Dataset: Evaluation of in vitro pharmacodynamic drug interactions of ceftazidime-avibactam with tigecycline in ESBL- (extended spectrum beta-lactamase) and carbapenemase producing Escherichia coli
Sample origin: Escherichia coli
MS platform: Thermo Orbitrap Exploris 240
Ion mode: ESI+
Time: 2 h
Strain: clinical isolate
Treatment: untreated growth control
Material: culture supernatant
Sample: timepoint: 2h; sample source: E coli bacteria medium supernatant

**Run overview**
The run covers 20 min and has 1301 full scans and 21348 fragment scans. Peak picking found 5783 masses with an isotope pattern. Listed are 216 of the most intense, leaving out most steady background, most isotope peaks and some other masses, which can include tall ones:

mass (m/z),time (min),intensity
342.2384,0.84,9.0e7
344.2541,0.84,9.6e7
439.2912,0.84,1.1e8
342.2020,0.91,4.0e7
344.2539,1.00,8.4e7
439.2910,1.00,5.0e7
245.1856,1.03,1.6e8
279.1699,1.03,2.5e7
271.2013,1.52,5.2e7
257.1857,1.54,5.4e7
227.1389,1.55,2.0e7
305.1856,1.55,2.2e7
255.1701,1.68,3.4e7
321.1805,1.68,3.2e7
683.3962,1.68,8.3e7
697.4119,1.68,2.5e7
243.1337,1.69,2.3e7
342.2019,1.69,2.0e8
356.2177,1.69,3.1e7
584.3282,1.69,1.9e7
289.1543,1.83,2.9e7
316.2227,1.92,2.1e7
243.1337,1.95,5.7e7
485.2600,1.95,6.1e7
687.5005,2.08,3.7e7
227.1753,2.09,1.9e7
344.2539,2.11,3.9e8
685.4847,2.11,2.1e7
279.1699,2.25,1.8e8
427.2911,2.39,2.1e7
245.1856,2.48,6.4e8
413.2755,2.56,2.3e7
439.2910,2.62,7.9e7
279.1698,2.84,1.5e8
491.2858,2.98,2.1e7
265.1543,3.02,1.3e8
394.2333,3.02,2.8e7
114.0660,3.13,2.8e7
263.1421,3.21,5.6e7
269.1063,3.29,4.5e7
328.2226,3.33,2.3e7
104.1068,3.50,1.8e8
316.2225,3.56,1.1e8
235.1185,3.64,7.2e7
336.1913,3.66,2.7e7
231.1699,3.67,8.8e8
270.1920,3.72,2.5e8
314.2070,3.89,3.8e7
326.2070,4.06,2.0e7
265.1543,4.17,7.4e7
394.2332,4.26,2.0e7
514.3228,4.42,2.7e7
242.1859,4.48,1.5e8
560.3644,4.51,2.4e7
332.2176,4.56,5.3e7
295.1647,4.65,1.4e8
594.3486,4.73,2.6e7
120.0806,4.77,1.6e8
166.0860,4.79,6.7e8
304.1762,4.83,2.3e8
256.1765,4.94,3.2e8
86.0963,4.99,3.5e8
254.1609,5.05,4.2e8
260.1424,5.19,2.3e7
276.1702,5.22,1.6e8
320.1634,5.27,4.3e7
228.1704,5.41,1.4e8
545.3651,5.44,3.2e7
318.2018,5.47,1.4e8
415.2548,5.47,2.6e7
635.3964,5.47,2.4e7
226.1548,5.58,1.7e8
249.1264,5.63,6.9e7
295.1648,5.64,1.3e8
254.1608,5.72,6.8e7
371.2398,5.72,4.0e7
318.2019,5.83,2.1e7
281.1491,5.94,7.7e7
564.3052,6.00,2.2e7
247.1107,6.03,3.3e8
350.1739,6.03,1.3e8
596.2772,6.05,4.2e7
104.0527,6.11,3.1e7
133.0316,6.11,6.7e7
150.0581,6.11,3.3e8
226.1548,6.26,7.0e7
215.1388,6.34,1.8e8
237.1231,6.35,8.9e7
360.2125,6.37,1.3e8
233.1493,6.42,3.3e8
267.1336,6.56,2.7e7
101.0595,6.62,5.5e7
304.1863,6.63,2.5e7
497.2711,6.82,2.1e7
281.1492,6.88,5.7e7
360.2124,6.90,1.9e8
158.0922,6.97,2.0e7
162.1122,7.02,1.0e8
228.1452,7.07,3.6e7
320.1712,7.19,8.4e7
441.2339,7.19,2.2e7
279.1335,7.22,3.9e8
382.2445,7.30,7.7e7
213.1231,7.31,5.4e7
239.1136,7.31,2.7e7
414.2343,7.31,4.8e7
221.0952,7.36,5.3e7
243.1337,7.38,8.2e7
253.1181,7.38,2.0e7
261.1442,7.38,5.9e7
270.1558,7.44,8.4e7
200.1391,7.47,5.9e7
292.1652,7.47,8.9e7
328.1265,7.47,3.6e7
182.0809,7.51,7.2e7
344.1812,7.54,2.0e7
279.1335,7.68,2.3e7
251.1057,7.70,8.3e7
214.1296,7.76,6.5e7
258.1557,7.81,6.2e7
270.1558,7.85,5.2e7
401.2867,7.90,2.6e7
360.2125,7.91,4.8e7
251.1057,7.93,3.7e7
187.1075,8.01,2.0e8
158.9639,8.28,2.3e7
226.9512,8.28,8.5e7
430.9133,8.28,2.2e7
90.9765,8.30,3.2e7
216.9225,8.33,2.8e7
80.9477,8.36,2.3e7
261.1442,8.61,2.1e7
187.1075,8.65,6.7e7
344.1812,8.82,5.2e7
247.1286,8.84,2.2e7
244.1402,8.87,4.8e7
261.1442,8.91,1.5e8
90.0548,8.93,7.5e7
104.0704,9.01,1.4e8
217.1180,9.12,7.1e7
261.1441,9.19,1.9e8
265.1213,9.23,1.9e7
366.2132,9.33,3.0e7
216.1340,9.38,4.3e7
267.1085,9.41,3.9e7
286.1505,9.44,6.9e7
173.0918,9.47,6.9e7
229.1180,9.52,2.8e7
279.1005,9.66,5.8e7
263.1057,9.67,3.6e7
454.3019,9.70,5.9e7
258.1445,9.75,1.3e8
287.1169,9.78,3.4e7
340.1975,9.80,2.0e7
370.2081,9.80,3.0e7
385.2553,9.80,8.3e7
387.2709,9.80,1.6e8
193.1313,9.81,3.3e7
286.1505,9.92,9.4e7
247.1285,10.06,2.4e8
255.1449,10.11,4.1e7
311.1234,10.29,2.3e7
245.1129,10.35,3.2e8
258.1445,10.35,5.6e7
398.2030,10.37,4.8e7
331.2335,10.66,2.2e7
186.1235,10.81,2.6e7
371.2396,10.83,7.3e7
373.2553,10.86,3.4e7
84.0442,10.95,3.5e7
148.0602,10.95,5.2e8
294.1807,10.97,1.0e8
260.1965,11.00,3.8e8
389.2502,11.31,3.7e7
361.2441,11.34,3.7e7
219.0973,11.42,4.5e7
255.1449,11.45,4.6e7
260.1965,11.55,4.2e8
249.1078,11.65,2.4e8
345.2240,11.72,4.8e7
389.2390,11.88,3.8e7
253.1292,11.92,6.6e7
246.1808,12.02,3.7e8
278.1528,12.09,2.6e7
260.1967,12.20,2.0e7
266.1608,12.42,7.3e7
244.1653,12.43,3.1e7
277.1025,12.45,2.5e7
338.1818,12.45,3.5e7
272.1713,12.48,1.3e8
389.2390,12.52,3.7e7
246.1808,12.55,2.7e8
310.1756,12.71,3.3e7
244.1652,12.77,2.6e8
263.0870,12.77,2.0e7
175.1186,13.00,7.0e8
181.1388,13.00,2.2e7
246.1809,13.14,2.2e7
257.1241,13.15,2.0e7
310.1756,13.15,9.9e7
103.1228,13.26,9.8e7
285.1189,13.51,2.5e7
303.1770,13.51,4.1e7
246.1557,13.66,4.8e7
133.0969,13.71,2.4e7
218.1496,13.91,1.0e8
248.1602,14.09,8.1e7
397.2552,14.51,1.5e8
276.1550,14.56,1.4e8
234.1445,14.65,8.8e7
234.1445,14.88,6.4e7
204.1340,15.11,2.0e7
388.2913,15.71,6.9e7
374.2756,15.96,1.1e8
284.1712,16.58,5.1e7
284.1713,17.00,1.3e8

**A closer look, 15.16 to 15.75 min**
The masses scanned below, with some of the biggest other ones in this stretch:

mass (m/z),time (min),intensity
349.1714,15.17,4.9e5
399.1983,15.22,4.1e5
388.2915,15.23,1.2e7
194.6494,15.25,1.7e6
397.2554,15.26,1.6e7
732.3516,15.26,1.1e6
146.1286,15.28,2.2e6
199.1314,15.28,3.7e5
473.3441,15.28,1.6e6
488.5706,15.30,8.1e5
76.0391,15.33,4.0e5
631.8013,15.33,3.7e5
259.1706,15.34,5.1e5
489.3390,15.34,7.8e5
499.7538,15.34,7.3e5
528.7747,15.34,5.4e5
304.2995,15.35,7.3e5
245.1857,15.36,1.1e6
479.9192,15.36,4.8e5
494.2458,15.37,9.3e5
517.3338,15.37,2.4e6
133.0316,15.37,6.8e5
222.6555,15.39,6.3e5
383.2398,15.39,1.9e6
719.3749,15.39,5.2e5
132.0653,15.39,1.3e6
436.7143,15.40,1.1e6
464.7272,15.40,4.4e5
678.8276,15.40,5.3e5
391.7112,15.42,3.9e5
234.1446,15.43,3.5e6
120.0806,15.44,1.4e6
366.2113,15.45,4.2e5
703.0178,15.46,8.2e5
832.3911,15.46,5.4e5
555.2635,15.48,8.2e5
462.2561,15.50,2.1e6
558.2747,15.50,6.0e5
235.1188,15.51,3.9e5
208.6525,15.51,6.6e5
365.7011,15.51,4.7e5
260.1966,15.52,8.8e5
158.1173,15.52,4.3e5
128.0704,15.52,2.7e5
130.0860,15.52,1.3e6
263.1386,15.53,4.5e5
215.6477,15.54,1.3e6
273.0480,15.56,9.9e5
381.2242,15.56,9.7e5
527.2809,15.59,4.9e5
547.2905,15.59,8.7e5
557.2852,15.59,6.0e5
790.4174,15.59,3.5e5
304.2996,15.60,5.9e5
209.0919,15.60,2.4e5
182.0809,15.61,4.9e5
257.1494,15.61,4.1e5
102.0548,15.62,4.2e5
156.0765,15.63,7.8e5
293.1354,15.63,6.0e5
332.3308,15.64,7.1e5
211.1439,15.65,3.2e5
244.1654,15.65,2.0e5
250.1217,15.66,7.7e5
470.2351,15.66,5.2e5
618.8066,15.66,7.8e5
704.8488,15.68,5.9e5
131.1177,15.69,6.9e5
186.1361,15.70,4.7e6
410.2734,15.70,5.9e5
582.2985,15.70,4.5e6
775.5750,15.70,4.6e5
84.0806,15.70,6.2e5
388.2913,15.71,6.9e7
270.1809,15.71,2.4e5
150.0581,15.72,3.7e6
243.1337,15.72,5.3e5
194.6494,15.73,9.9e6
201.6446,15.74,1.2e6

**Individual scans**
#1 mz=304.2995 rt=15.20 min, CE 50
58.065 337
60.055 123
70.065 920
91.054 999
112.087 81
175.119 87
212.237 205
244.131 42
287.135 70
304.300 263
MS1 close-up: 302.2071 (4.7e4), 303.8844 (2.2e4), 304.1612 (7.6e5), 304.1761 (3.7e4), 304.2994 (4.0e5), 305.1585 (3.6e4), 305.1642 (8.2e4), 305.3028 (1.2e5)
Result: Likely Benzododecinium, CCCCCCCCCCCC[N+](C)(C)Cc1ccccc1 or a close isomer (C21H38N, [M]+). Confidence 0.89. Likely class: Benzene and substituted derivatives. The spectrum may be mixed.
Fragment ions:
  304.300 precursor
  212.237 C14H30N+ loss of C7H8
  91.054 C7H7+
  70.065 C4H8N+
  58.065 C3H8N+

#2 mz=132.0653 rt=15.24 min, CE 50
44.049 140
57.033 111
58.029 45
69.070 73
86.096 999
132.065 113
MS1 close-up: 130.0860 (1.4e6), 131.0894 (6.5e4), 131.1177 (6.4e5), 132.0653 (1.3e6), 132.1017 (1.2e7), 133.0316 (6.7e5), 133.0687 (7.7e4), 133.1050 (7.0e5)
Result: Composition C5H10NO3+; not identified further. Some main peaks are unassigned, so the spectrum may be mixed. The spectrum may be mixed.

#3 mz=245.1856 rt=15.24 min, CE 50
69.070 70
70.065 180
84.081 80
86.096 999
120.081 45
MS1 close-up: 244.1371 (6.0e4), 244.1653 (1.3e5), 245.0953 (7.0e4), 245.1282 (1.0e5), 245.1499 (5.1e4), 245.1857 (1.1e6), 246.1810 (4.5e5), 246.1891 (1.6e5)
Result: [M+H]+ of C12H24N2O3; a weak lead is H-Leu-Ile-OH, CCC(C)C(NC(=O)C(N)CC(C)C)C(=O)O or something close to it. Confidence 0.57. Likely class: Carboxylic acids and derivatives.
Fragment ions:
  120.081 C8H10N+
  86.096 C5H12N+ loss of C7H13NO3
  84.081 C5H10N+ loss of C7H15NO3
  70.065 C4H8N+ loss of C8H17NO3
  69.070 C5H9+ loss of C7H16N2O3

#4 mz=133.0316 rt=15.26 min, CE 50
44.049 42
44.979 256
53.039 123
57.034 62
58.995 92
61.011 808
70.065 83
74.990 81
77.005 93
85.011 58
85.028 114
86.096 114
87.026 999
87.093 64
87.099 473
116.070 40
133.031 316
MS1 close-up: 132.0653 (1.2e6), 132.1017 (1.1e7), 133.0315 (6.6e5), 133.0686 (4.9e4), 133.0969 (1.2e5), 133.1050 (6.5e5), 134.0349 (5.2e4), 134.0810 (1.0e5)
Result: Mass differences fit CH2O2 to 87.026. Small ions: 85.028 C4H5O2+, 57.034 C3H5O+, 53.039 C4H5+. Formula: undetermined. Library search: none. The spectrum may be mixed.

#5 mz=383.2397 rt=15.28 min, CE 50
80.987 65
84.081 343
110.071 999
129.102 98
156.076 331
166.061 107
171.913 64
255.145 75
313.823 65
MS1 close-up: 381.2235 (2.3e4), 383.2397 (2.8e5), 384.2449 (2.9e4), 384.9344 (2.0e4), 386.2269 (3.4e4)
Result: [M+H]+ of C17H30N6O4; a weak lead is CC(C)C(NC(=O)C(N)CCCCN)C(=O)NC(Cc1cnc[nH]1)C(=O)O or something close to it. Confidence 0.60. Likely class: Polypeptides.
Fragment ions:
  255.145 C11H19N4O3+ loss of C6H12N2O
  166.061 C7H8N3O2+
  156.076 C6H10N3O2+
  129.102 C6H13N2O+
  110.071 C5H8N3+
  84.081 C5H10N+

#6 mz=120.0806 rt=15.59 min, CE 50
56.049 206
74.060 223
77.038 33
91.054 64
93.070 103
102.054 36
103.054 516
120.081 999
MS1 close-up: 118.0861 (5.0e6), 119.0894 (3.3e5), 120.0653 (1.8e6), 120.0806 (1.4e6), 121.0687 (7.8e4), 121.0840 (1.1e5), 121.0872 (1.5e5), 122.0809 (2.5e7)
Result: Composition C8H10N+; not identified further. Possibly formed in the source. Confidence 1.00.
Fragment ions:
  120.081 precursor
  103.054 C8H7+ loss of NH3
  93.070 C7H9+ loss of HCN
  91.054 C7H7+ loss of CH3N
  77.038 C6H5+ loss of C2H5N
  56.049 C3H6N+ loss of C5H4

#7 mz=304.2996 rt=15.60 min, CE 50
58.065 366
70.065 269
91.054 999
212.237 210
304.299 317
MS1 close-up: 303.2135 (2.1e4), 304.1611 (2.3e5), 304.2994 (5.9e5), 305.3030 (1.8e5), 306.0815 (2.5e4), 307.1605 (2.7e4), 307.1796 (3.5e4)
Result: Composition C21H38N+; not identified further. Confidence 1.00. Likely class: Benzene and substituted derivatives.
Fragment ions:
  304.299 precursor
  212.237 C14H30N+ loss of C7H8
  91.054 C7H7+
  70.065 C4H8N+
  58.065 C3H8N+

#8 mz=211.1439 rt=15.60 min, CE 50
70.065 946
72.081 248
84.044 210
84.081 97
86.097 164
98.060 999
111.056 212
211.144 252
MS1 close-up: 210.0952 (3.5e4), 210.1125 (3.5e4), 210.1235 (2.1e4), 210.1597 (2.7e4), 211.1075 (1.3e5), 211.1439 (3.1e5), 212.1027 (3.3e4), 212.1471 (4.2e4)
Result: Composition C11H19N2O2+; not identified further. Confidence 1.00. Likely class: Carboxylic acids and derivatives.
Fragment ions:
  211.144 precursor
  111.056 C5H7N2O+ loss of C6H12O
  98.060 C5H8NO+ loss of C6H11NO
  86.097 C5H12N+ loss of C6H7NO2
  84.081 C5H10N+ loss of C6H9NO2
  84.044 C4H6NO+ loss of C7H13NO
  72.081 C4H10N+ loss of C7H9NO2
  70.065 C4H8N+ loss of C7H11NO2

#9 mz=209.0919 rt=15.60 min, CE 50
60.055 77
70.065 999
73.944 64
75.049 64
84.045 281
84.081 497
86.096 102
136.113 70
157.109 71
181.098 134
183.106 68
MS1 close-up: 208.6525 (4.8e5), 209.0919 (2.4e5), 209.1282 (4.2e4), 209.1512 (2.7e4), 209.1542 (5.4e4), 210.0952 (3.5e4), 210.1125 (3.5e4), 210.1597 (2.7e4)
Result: Composition C10H13N2O3+; not identified further. Confidence 0.98.
Structure candidates, most likely first:
  1,7-diazatricyclo[7.3.0.03,7]dodecane-2,6,8-trione, O=C1C2CCC(=O)N2C(=O)C2CCCN12 as [M+H]+, p=0.24
  Cyclo(Pro-Glu), O=C(O)CCC1NC(=O)C2CCCN2C1=O as [M+H-H2O]+, p=0.06
  PyroGlu-Pro, O=C1CCC(C(=O)N2CCCC2C(=O)O)N1 as [M+H-H2O]+, p=0.03
  something else, p=0.67
Fragment ions:
  181.098 C9H13N2O2+ loss of CO
  84.081 C5H10N+ loss of C5H3NO3
  84.045 C4H6NO+ loss of C6H7NO2
  70.065 C4H8N+ loss of C6H5NO3

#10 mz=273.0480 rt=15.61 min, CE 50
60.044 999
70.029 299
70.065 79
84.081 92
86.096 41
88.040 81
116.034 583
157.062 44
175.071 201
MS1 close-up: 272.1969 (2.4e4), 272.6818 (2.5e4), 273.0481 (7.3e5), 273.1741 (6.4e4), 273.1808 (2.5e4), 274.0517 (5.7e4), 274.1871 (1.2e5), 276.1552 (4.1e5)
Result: Ion C6H14N2O8P+, likely [M+H]+ of C6H13N2O8P; structure open. Confidence 0.99. Likely class: Carboxylic acids and derivatives.
Structure candidates for C6H13N2O8P [M+H]+, most likely first:
  NC(CO)C(=O)NC(COP(=O)(O)O)C(=O)O (in silico), p=0.13
  NC(COP(=O)(O)O)C(=O)NC(CO)C(=O)O (in silico), p=0.07
  something else, p=0.80
Fragment ions:
  175.071 C6H11N2O4+ loss of H3PO4
  157.062 C4H14O4P+ loss of C2N2O4
  116.034 C4H6NO3+ loss of C2H8NO5P
  88.040 C3H6NO2+ loss of C3H8NO6P
  86.096 C5H12N+ loss of CH2NO8P
  84.081 C5H10N+ loss of CH4NO8P
  70.065 C4H8N+
  70.029 C3H4NO+
  60.044 C2H6NO+

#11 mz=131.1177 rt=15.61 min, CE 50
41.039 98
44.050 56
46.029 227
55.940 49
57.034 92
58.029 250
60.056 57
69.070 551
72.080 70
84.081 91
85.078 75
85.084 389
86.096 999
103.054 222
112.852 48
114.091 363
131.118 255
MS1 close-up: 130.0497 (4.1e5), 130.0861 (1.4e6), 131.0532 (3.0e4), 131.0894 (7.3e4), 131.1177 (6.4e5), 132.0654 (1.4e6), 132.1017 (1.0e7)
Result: Ion C6H15N2O+, likely [M+H]+ of C6H14N2O; structure open. Confidence 0.97. Likely class: Carboxylic acids and derivatives.
Structure candidates for C6H14N2O [M+H]+, most likely first:
  N-(5-aminopentyl)formamide, NCCCCCNC=O, p=0.45
  something else, p=0.55
Fragment ions:
  131.118 precursor
  114.091 C6H12NO+ loss of NH3
  86.096 C5H12N+ loss of CH3NO
  84.081 C5H10N+ loss of CH5NO
  72.080 C4H10N+ loss of C2H5NO
  69.070 C5H9+ loss of CH6N2O
  58.029 C2H4NO+ loss of C4H11N
  57.034 C3H5O+ loss of C3H10N2
  46.029 CH4NO+ loss of C5H11N
  44.050 C2H6N+ loss of C4H9NO
  41.039 C3H5+ loss of C3H10N2O

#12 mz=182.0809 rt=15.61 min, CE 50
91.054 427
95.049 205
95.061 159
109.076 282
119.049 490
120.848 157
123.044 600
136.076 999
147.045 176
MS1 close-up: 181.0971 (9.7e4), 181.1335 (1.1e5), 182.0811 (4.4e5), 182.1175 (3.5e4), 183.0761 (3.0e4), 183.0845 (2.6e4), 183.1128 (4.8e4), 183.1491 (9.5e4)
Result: C9H11NO3, seen as [M+H]+. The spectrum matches Tyrosine, NC(Cc1ccc(O)cc1)C(=O)O (MSI level 2). Compound class: Organic acids and derivatives / Carboxylic acids and derivatives.
Fragment ions:
  147.045 C9H7O2+ loss of H2O + NH3
  136.076 C8H10NO+ tyrosine immonium
  123.044 C7H7O2+ loss of C2H5NO
  119.049 C8H7O+ loss of CH5NO2
  95.049 C6H7O+ loss of C3H5NO2
  91.054 C7H7+ benzyl/tropylium

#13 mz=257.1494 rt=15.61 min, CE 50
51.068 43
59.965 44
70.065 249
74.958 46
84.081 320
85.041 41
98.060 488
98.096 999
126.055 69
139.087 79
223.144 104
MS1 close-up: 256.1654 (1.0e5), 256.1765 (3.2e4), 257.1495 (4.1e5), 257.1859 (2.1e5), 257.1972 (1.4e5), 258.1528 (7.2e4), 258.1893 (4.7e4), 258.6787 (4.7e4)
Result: Ion C12H21N2O4+, likely [M+H]+ of C12H20N2O4; structure open. Confidence 0.75. Likely class: Carboxylic acids and derivatives.
Structure candidates for C12H20N2O4 [M+H]+, most likely first:
  CCC(C)C(NC(=O)CN1CCCC1=O)C(=O)O, p=0.10
  CC(C)CC(NC(=O)C1CCCN1C=O)C(=O)O (in silico), p=0.06
  CCC(C)C(NC(=O)C1CCCN1C=O)C(=O)O (in silico), p=0.05
  CC(C)CC(NC(=O)CN1CCCC1=O)C(=O)O, p=0.03
  something else, p=0.76
Fragment ions:
  139.087 C7H11N2O+ loss of C5H10O3
  126.055 C6H8NO2+ loss of C6H13NO2
  98.096 C6H12N+ loss of C6H9NO4
  98.060 C5H8NO+ loss of C7H13NO3
  84.081 C5H10N+ loss of C7H11NO4
  70.065 C4H8N+ loss of C8H13NO4

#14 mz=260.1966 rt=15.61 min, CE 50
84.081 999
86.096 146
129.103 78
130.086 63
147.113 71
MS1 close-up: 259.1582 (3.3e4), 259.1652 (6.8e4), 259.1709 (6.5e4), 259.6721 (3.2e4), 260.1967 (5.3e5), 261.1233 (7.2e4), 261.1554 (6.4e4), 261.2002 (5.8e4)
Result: Putatively H-Lys-Leu-OH (C12H25N3O3, [M+H]+): CC(C)CC(NC(=O)C(N)CCCCN)C(=O)O The spectrum does not separate it from Lysyl-Isoleucine (CCC(C)C(NC(=O)C(N)CCCCN)C(=O)O). Compound class: Organic acids and derivatives > Carboxylic acids and derivatives.
Fragment ions:
  147.113 C6H15N2O2+ loss of C6H11NO
  130.086 C6H12NO2+ loss of C6H14N2O
  129.103 C6H13N2O+ loss of C6H13NO2
  86.096 C5H12N+ loss of C7H14N2O3
  84.081 C5H10N+ loss of C7H16N2O3

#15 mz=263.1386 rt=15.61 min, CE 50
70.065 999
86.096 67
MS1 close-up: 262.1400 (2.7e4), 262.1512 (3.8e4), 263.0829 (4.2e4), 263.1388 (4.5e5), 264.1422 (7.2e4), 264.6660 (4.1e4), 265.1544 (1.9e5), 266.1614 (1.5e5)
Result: Ion C14H19N2O3+, likely [M+H]+ of C14H18N2O3; structure open. Confidence 0.97.
Structure candidates for C14H18N2O3 [M+H]+, most likely first:
  Prolylyphenylalanine, O=C(O)C(Cc1ccccc1)NC(=O)C1CCCN1, p=0.16
  something else, p=0.84
Fragment ions:
  86.096 C5H12N+ loss of C9H7NO3
  70.065 C4H8N+ loss of C10H11NO3

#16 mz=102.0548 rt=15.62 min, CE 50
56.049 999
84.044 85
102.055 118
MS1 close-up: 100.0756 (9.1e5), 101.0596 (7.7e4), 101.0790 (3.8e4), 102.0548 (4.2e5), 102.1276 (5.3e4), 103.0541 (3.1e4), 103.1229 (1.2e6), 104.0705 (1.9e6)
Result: Composition C4H8NO2+; not identified further. Possibly formed in the source. Confidence 1.00.
Fragment ions:
  102.055 precursor
  84.044 C4H6NO+ loss of H2O
  56.049 C3H6N+ loss of CH2O2

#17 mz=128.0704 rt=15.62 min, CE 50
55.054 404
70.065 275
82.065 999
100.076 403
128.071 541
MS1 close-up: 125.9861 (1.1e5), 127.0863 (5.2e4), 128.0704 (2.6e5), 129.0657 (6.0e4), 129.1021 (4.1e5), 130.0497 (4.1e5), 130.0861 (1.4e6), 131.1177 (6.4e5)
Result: Composition C6H10NO2+; not identified further. Confidence 1.00.
Structure candidates, most likely first:
  O=C(O)C1=NCCCC1 as [M+H]+, p=0.31
  Isoguvacine, O=C(O)C1=CCNCC1 as [M+H]+, p=0.07
  O=C(O)C1CCC(O)CN1 as [M+H-H2O]+, p=0.04
  4-Methylene-proline, C=C1CNC(C(=O)O)C1 as [M+H]+, p=0.04
  something else, p=0.54
Fragment ions:
  128.071 precursor
  100.076 C5H10NO+ loss of CO
  82.065 C5H8N+ loss of CH2O2
  70.065 C4H8N+ loss of C2H2O2
  55.054 C4H7+ loss of C2H3NO2

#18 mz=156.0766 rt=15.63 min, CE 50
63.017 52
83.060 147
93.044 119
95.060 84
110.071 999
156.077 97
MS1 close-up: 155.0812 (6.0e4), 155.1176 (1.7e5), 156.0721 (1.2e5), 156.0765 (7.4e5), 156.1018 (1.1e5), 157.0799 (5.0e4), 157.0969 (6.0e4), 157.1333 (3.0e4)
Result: Composition C6H10N3O2+; not identified further. Confidence 1.00. Likely class: Carboxylic acids and derivatives. Possibly formed in the source.
Fragment ions:
  156.077 precursor
  110.071 C5H8N3+ loss of CH2O2
  95.060 C5H7N2+ loss of CH3NO2
  93.044 C5H5N2+ loss of CH5NO2
  83.060 C4H7N2+ loss of C2H3NO2

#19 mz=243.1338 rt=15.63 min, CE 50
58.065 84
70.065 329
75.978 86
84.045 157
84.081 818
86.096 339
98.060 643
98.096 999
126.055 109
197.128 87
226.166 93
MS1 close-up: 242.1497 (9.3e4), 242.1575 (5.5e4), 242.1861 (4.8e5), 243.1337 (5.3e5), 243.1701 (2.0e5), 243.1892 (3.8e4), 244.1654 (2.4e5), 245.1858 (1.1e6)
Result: Composition C11H19N2O4+; not identified further. Confidence 0.99.
Fragment ions:
  197.128 C10H17N2O2+ loss of CH2O2
  126.055 C6H8NO2+ loss of C5H11NO2
  98.096 C6H12N+ loss of C5H7NO4
  98.060 C5H8NO+ loss of C6H11NO3
  86.096 C5H12N+ loss of C6H7NO4
  84.081 C5H10N+ loss of C6H9NO4
  84.045 C4H6NO+ loss of C7H13NO3
  70.065 C4H8N+ loss of C7H11NO4
  58.065 C3H8N+ loss of C8H11NO4

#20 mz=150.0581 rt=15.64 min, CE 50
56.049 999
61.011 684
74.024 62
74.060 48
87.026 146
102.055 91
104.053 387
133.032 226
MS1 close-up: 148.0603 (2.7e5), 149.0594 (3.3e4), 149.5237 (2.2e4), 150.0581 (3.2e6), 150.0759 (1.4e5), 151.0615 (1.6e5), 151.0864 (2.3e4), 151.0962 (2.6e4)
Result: Level 2: Methionine | C5H11NO2S | [M+H]+ | CSCCC(N)C(=O)O. Belongs to Organic acids and derivatives > Carboxylic acids and derivatives.
Fragment ions:
  133.032 C5H9O2S+ loss of NH3
  104.053 C4H10NS+ loss of CH2O2
  102.055 C4H8NO2+ loss of CH4S
  87.026 C4H7S+ loss of CH5NO2
  74.060 C3H8NO+ loss of C2H4OS
  74.024 C2H4NO2+ loss of C3H8S
  61.011 C2H5S+ loss of C3H7NO2
  56.049 C3H6N+ loss of C2H6O2S

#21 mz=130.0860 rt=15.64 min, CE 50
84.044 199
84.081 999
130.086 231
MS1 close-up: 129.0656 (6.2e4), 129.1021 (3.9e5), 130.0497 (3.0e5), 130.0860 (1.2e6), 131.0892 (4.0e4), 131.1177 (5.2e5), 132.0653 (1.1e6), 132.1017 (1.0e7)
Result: Composition C6H12NO2+; not identified further. Confidence 1.00. Likely class: Carboxylic acids and derivatives. Possibly formed in the source.
Fragment ions:
  130.086 precursor
  84.081 C5H10N+ loss of CH2O2
  84.044 C4H6NO+ loss of C2H6O

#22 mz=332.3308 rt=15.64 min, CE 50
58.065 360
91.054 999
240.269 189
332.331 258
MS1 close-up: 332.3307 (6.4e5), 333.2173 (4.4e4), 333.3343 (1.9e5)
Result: Composition C23H42N+; not identified further. Confidence 1.00. Likely class: Benzene and substituted derivatives.
Fragment ions:
  332.331 precursor
  240.269 C16H34N+ loss of C7H8
  91.054 C7H7+
  58.065 C3H8N+

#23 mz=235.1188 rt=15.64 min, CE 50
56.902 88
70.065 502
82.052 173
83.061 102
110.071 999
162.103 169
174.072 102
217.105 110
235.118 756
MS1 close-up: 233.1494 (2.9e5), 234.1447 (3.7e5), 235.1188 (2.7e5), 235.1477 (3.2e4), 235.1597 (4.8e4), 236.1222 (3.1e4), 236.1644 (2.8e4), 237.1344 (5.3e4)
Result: Putatively Cyclo(his-pro) (C11H14N4O2, [M+H]+): O=C1NC(Cc2cnc[nH]2)C(=O)N2CCCC12. (Organic acids and derivatives > Carboxylic acids and derivatives).
Fragment ions:
  235.118 precursor
  162.103 C9H12N3+ loss of C2H3NO2
  110.071 C5H8N3+ loss of C6H7NO2
  83.061 C4H7N2+ loss of C7H8N2O2
  70.065 C4H8N+ loss of C7H7N3O2

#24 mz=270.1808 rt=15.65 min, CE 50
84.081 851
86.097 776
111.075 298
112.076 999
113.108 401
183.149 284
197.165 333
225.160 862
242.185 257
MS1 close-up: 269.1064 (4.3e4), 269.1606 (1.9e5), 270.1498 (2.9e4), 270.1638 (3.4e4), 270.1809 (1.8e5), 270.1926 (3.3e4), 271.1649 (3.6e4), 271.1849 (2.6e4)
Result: Composition C13H24N3O3+; not identified further. Confidence 0.94. Likely class: Carboxylic acids and derivatives.
Fragment ions:
  225.160 C12H21N2O2+ loss of CH3NO
  197.165 C11H21N2O+ loss of C2H3NO2
  183.149 C10H19N2O+ loss of C3H5NO2
  113.108 C6H13N2+ loss of C7H11NO3
  112.076 C6H10NO+ loss of C7H14N2O2
  86.097 C5H12N+ loss of C8H12N2O3
  84.081 C5H10N+ loss of C8H14N2O3

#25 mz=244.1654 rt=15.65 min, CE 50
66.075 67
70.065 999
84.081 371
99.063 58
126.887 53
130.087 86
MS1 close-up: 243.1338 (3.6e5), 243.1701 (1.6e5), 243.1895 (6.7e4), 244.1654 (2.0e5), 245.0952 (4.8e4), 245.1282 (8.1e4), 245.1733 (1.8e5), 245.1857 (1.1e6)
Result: Ion C11H22N3O3+, likely [M+H]+ of C11H21N3O3; structure open. Confidence 0.98. Likely class: Carboxylic acids and derivatives.
Structure candidates for C11H21N3O3 [M+H]+, most likely first:
  Lysylproline, NCCCCC(N)C(=O)N1CCCC1C(=O)O, p=0.16
  prolyllysine, NCCCCC(NC(=O)C1CCCN1)C(=O)O, p=0.14
  something else, p=0.70
Fragment ions:
  84.081 C5H10N+ loss of C6H12N2O3
  70.065 C4H8N+ loss of C7H14N2O3

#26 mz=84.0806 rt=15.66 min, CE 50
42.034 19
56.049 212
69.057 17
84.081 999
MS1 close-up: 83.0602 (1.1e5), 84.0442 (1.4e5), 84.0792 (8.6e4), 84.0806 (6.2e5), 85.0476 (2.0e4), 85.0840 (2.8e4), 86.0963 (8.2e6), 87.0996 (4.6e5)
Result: Composition C5H10N+; not identified further. Possibly formed in the source. Confidence 1.00.
Fragment ions:
  84.081 precursor
  56.049 C3H6N+ loss of C2H4
  42.034 C2H4N+ loss of C3H6

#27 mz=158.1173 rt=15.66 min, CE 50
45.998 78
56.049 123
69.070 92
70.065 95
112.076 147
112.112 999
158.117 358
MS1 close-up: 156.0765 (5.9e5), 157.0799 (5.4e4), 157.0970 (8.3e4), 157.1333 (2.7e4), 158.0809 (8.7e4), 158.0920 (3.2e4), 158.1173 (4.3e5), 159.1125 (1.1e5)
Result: Ion C8H16NO2+, likely [M+H]+ of C8H15NO2; structure open. Confidence 0.83. Likely class: Carboxylic acids and derivatives.
Structure candidates for C8H15NO2 [M+H]+, most likely first:
  2-(ethenylamino)-4-methylpentanoic acid, C=CNC(CC(C)C)C(=O)O, p=0.18
  2-methyl-4-(2-methylpropyl)-1,3-oxazolidin-5-one, CC(C)CC1NC(C)OC1=O, p=0.09
  2-(pentylideneamino)propanoic acid, CCCCC=NC(C)C(=O)O, p=0.06
  C=CNC(C(=O)O)C(C)CC (in silico), p=0.05
  something else, p=0.62
Fragment ions:
  158.117 precursor
  112.112 C7H14N+ loss of CH2O2
  112.076 C6H10NO+ loss of C2H6O
  70.065 C4H8N+ loss of C4H8O2
  69.070 C5H9+ loss of C3H7NO2
  56.049 C3H6N+ loss of C5H10O2

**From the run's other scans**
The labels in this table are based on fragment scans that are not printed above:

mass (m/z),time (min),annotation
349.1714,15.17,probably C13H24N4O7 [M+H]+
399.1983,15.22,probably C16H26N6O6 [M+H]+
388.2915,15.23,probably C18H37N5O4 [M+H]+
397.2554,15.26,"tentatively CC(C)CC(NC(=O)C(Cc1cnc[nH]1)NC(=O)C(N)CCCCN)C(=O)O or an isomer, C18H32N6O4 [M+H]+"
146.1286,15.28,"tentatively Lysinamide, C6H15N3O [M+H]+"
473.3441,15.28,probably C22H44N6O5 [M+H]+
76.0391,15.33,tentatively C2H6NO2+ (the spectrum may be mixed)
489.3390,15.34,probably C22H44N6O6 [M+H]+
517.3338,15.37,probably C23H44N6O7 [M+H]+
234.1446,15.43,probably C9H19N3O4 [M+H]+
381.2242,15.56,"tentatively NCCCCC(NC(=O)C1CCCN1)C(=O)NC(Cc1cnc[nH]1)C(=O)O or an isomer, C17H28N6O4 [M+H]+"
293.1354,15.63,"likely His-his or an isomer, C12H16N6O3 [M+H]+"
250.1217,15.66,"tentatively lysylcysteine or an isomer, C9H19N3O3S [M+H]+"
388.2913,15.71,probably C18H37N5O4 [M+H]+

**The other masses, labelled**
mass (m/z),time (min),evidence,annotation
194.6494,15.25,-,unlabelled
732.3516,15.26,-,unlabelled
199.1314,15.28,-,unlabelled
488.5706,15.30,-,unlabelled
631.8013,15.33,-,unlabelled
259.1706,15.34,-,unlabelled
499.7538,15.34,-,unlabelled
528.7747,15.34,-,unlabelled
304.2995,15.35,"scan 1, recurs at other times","likely Benzododecinium or an isomer, C21H38N [M]+ (the spectrum may be mixed), usually a lab contaminant (perhaps background, or a peak's tail)"
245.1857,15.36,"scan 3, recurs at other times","tentatively H-Leu-Ile-OH or an isomer, C12H24N2O3 [M+H]+ (perhaps background, or a peak's tail)"
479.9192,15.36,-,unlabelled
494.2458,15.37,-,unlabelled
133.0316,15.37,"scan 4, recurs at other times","unlabelled (perhaps background, or a peak's tail)"
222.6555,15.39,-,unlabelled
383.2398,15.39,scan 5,"tentatively CC(C)C(NC(=O)C(N)CCCCN)C(=O)NC(Cc1cnc[nH]1)C(=O)O or an isomer, C17H30N6O4 [M+H]+"
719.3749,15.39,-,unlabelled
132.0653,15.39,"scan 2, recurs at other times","probably C5H10NO3+ (the spectrum may be mixed) (perhaps background, or a peak's tail)"
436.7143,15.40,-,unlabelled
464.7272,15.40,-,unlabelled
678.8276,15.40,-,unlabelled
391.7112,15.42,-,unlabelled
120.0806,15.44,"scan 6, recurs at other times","C8H10N+ (perhaps background, or a peak's tail)"
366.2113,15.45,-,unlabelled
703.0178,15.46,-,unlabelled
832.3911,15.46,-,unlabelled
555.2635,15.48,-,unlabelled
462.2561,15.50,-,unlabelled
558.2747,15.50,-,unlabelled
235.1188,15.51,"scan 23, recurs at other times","putatively Cyclo(his-pro), C11H14N4O2 [M+H]+ (perhaps background, or a peak's tail)"
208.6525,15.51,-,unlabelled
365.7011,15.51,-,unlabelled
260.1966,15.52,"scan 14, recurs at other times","putatively H-Lys-Leu-OH or an isomer, C12H25N3O3 [M+H]+ (perhaps background, or a peak's tail)"
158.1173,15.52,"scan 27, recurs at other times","probably C8H15NO2 [M+H]+ (perhaps background, or a peak's tail)"
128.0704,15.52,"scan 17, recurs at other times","C6H10NO2+ (perhaps background, or a peak's tail)"
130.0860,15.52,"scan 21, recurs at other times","C6H12NO2+ (perhaps background, or a peak's tail)"
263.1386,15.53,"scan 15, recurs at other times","probably C14H18N2O3 [M+H]+ (perhaps background, or a peak's tail)"
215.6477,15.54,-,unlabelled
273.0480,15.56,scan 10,probably C6H13N2O8P [M+H]+
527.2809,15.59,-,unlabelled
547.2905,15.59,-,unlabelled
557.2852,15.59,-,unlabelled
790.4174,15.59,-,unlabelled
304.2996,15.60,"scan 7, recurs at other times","C21H38N+ (perhaps background, or a peak's tail)"
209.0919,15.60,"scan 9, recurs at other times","C10H13N2O3+ (perhaps background, or a peak's tail)"
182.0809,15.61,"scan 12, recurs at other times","putatively Tyrosine, C9H11NO3 [M+H]+ (perhaps background, or a peak's tail)"
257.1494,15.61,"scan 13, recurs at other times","probably C12H20N2O4 [M+H]+ (perhaps background, or a peak's tail)"
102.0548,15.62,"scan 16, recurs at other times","C4H8NO2+ (perhaps background, or a peak's tail)"
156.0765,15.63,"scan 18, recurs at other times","C6H10N3O2+ (perhaps background, or a peak's tail)"
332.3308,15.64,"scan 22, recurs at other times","C23H42N+ (perhaps background, or a peak's tail)"
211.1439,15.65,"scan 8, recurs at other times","C11H19N2O2+ (perhaps background, or a peak's tail)"
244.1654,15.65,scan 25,probably C11H21N3O3 [M+H]+
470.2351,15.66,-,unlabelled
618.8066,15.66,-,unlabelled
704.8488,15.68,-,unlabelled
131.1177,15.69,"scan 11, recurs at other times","probably C6H14N2O [M+H]+ (perhaps background, or a peak's tail)"
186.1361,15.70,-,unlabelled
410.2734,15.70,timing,probably [M+Na]+ of the molecule that gives 388.2913 (C18H37N5O4)
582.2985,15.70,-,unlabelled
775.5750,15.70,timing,probably [2M+H]+ of the molecule that gives 388.2913 (C18H37N5O4)
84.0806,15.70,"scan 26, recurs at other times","C5H10N+ (perhaps background, or a peak's tail)"
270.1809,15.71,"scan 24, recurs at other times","C13H24N3O3+ (perhaps background, or a peak's tail)"
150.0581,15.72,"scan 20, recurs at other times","putatively Methionine, C5H11NO2S [M+H]+ (perhaps background, or a peak's tail)"
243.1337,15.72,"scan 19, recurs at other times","C11H19N2O4+ (perhaps background, or a peak's tail)"
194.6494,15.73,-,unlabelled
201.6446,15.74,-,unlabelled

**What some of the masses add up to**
- At 15.71 min, 3 masses probably come from one molecule, C18H37N5O4: 388.2913 [M+H]+, 410.2734 [M+Na]+ and 775.5750 [2M+H]+.